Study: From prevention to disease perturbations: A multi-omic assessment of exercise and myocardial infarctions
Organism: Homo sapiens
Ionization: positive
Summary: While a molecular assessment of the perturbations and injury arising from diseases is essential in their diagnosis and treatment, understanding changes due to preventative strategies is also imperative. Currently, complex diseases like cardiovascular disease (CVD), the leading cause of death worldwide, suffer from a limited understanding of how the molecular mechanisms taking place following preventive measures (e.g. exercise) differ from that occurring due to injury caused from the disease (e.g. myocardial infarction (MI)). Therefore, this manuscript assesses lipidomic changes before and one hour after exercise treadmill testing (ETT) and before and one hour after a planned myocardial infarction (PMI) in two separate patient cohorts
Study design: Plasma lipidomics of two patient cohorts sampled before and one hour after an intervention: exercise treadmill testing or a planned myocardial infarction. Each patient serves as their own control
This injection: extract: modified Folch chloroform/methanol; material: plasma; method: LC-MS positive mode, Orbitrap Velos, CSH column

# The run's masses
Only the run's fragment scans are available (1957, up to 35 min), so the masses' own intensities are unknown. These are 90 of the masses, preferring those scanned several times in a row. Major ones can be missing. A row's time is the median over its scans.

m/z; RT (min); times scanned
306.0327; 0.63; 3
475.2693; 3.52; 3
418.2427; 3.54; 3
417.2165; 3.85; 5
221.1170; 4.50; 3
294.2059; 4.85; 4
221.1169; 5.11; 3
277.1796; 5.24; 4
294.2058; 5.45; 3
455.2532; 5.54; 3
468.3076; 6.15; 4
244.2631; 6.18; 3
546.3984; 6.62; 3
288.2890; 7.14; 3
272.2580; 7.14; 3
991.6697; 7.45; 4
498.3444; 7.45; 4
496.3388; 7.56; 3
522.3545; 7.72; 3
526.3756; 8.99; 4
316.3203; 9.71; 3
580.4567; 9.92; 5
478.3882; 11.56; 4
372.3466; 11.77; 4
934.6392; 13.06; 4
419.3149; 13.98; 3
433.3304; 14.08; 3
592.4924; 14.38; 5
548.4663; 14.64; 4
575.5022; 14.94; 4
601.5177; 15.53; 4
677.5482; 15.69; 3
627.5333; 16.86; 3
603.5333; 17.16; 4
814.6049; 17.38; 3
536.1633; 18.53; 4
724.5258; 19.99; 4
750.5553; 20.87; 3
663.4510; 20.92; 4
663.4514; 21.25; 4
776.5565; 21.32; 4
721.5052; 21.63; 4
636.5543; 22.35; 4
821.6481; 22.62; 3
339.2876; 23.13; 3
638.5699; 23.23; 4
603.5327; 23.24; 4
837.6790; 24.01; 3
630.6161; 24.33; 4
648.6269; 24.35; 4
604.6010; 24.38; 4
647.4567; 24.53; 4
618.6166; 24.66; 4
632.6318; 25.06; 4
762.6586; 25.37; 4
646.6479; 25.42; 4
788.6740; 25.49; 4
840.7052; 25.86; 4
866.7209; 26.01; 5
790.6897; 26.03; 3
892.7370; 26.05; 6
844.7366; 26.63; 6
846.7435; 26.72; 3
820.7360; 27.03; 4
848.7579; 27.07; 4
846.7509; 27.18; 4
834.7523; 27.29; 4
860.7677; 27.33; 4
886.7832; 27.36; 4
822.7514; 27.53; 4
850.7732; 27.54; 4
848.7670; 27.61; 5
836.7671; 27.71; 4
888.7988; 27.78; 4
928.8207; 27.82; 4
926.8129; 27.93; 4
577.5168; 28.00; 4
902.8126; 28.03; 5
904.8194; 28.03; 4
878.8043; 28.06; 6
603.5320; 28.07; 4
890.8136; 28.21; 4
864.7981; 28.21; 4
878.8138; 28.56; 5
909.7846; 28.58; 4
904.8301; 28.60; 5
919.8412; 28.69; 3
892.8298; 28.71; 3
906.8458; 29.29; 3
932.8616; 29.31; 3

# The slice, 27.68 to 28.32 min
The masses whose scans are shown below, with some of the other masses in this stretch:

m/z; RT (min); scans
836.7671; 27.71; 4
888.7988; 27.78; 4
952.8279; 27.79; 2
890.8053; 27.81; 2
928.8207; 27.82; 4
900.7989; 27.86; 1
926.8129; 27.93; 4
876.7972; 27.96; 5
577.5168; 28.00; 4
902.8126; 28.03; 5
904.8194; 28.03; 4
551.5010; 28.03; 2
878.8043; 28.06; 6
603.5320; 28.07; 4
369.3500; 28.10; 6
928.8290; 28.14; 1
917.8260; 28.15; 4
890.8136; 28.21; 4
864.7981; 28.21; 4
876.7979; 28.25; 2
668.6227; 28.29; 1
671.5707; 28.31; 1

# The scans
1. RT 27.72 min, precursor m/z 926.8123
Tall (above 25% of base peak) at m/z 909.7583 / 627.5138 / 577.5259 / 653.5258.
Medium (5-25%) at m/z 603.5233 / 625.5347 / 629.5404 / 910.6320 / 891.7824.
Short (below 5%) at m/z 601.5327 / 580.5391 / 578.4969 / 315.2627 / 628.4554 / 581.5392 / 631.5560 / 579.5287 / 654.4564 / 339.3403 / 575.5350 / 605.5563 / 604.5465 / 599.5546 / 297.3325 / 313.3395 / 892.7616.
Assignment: Best ion formula, uncertain: C59H108NO6+. Some main peaks are unassigned, so the spectrum may be mixed.

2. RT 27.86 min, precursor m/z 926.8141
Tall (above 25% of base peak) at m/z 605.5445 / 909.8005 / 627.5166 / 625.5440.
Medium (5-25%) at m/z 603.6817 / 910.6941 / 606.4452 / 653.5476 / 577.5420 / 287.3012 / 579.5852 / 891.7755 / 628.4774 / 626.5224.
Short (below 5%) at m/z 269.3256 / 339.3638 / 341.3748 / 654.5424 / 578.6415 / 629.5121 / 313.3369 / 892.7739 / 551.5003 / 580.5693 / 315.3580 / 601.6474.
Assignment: Best ion formula, uncertain: C59H108NO6+.

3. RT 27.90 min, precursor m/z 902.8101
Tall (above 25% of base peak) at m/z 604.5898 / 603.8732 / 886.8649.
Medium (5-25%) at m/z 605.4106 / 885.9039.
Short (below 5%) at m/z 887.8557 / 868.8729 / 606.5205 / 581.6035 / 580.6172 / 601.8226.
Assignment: Best ion formula, uncertain: C57H108NO6+. A better scan would help confirm this. Some main peaks are unassigned, so the spectrum may be mixed.

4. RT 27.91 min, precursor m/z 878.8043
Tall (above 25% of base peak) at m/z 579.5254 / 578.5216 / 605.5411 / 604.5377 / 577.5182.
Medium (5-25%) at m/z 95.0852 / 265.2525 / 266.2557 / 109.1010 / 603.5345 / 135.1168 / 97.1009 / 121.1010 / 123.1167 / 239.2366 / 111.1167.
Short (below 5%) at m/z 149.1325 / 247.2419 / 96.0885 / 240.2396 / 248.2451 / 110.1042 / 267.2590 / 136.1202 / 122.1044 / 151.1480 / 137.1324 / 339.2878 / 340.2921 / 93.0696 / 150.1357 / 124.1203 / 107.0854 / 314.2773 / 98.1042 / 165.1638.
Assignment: Ion formula C55H106NO6+; adduct and structure open. The selected precursor is its M+2 isotope peak.

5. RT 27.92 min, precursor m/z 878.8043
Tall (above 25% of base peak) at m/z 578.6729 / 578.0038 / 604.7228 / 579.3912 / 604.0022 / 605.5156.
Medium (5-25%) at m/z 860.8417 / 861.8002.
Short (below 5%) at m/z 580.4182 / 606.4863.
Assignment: Best ion formula, uncertain: C55H106NO6+. The selected precursor is its M+2 isotope peak.

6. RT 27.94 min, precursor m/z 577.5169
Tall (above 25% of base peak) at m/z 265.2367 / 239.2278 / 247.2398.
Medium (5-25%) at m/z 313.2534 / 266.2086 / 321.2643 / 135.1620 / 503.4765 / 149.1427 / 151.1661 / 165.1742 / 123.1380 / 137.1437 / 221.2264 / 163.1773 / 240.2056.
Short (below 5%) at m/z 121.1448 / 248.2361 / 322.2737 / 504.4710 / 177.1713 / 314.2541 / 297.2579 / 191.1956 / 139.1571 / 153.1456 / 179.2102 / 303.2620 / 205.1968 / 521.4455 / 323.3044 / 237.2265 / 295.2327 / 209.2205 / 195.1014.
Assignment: Ion formula C37H69O4+; adduct and structure open. A better scan would help confirm this. Some main peaks are unassigned, so the spectrum may be mixed.

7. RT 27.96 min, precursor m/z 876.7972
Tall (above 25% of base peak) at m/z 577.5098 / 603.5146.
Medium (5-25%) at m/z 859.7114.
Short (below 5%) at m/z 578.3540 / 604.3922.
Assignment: Ion formula C55H106NO6+; adduct and structure open. A better scan would help confirm this.

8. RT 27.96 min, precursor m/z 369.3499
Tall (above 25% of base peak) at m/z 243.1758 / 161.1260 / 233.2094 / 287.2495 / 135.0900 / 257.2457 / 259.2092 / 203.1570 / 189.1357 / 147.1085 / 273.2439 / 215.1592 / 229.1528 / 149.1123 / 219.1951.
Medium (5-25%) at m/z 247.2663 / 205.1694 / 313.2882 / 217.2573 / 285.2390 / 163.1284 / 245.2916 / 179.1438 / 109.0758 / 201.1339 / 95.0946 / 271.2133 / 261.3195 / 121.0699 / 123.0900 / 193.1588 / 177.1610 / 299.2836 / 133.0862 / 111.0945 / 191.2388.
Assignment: Best ion formula, uncertain: C27H45+. A better scan would help confirm this. Some main peaks are unassigned, so the spectrum may be mixed.

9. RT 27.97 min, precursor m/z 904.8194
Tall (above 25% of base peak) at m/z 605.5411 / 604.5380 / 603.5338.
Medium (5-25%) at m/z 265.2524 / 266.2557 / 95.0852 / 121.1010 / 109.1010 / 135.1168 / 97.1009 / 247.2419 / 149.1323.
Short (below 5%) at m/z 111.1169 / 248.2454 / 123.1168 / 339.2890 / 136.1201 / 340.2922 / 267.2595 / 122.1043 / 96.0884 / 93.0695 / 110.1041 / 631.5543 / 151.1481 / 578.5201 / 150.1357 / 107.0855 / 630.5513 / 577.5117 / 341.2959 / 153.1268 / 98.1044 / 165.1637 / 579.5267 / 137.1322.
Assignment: Best ion formula, uncertain: C57H108NO6+. The selected precursor is its M+2 isotope peak.

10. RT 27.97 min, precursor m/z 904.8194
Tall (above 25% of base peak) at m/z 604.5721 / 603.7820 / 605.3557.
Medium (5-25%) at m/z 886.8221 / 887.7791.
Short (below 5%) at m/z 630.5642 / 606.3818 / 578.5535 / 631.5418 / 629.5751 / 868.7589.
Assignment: Best ion formula, uncertain: C57H108NO6+. The selected precursor is its M+2 isotope peak.

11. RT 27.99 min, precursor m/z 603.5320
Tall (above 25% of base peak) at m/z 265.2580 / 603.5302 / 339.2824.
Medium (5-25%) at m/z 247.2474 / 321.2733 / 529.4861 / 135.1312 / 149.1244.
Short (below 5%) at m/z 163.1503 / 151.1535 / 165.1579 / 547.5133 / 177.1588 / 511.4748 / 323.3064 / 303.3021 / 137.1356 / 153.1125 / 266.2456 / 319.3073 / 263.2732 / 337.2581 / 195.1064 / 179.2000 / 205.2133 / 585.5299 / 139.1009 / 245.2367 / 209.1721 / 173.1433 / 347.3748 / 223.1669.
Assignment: Ion formula C39H71O4+; adduct and structure open. Some main peaks are unassigned, so the spectrum may be mixed.

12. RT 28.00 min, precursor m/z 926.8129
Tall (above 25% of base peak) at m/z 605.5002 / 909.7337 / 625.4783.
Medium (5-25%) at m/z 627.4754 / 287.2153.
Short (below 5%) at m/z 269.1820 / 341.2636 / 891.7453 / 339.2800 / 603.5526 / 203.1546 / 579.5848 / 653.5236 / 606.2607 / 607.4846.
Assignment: Best ion formula, uncertain: C59H108NO6+. A better scan would help confirm this. Confidence 0.78.
Peaks:
  605.5002 C37H67NO5+•

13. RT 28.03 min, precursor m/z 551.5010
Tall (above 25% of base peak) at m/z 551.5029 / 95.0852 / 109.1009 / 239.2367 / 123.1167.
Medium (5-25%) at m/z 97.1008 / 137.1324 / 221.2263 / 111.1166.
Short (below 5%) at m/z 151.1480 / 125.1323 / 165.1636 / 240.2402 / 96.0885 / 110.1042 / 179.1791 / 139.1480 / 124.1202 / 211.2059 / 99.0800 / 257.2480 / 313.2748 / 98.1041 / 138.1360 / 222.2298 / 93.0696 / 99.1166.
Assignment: Ion formula C35H67O4+; adduct and structure open. Confidence 1.00. Class: Glycerolipids.
Peaks:
  551.5029 C35H67O4+ precursor
  239.2367 C16H31O+
  221.2263 C16H29+
  165.1636 C12H21+
  151.1480 C11H19+
  137.1324 C10H17+
  125.1323 C9H17+
  123.1167 C9H15+
  111.1166 C8H15+
  109.1009 C8H13+
  97.1008 C7H13+
  95.0852 C7H11+

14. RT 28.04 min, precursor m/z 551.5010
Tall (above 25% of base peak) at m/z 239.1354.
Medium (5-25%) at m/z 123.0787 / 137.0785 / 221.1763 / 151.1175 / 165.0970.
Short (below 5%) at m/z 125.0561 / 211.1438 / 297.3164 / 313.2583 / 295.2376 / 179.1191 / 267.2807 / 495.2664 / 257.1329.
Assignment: Ion formula C35H67O4+; adduct and structure open. A better scan would help confirm this. Some main peaks are unassigned, so the spectrum may be mixed.

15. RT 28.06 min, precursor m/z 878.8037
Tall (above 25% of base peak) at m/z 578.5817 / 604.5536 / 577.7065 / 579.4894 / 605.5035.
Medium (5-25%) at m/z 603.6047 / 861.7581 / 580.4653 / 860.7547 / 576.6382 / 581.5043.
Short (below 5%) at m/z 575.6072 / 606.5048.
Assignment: Best ion formula, uncertain: C55H106NO6+. The selected precursor is its M+2 isotope peak.

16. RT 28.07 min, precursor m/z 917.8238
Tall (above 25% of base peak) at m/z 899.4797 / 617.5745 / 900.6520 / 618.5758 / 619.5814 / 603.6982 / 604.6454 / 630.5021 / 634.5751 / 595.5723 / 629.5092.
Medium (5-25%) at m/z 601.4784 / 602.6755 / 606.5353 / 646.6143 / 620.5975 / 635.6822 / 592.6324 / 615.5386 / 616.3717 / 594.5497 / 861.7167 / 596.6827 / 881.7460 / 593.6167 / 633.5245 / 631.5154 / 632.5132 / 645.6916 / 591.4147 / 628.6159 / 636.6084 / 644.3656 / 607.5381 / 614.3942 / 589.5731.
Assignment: Best ion formula, uncertain: C57H109N2O6+. A better scan would help confirm this.

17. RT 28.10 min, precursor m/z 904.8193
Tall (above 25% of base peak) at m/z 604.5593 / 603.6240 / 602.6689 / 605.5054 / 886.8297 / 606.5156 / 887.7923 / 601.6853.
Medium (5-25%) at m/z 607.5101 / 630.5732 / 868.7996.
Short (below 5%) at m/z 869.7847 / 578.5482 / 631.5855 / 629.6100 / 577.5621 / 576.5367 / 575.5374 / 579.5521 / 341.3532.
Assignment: Best ion formula, uncertain: C57H108NO6+. The selected precursor is its M+2 isotope peak.

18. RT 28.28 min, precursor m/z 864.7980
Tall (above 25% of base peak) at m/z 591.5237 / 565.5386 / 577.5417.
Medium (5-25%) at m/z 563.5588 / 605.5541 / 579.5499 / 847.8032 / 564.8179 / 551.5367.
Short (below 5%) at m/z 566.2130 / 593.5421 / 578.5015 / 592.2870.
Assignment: Ion formula C54H106NO6+; adduct and structure open. A better scan would help confirm this. Confidence 0.95.
Peaks:
  591.5237 C37H69NO4+•
  551.5367 C36H71O3+

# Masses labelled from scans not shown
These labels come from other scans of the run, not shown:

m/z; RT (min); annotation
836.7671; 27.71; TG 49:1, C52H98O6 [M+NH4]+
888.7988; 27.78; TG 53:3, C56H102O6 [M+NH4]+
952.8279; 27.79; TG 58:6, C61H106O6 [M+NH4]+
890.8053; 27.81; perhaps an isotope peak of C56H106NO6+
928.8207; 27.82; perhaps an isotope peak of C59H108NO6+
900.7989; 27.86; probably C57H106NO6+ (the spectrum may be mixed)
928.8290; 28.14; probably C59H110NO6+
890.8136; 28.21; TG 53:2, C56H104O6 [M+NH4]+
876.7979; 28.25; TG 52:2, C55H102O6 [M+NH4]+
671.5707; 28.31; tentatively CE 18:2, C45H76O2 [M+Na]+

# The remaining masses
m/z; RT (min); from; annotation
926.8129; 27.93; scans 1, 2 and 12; tentatively C59H108NO6+ (the spectrum may be mixed)
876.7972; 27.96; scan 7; probably C55H106NO6+
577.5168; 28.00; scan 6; probably C37H69O4+ (the spectrum may be mixed)
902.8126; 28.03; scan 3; tentatively C57H108NO6+ (the spectrum may be mixed)
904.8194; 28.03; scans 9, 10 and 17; perhaps an isotope peak of C57H108NO6+
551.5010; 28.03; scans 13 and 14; C35H67O4+
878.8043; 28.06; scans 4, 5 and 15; perhaps an isotope peak of C55H106NO6+
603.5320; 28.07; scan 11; probably C39H71O4+ (the spectrum may be mixed)
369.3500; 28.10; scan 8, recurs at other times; tentatively C27H45+ (the spectrum may be mixed) (perhaps background, or a peak's tail)
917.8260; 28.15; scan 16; tentatively C57H109N2O6+
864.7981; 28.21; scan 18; probably C54H106NO6+
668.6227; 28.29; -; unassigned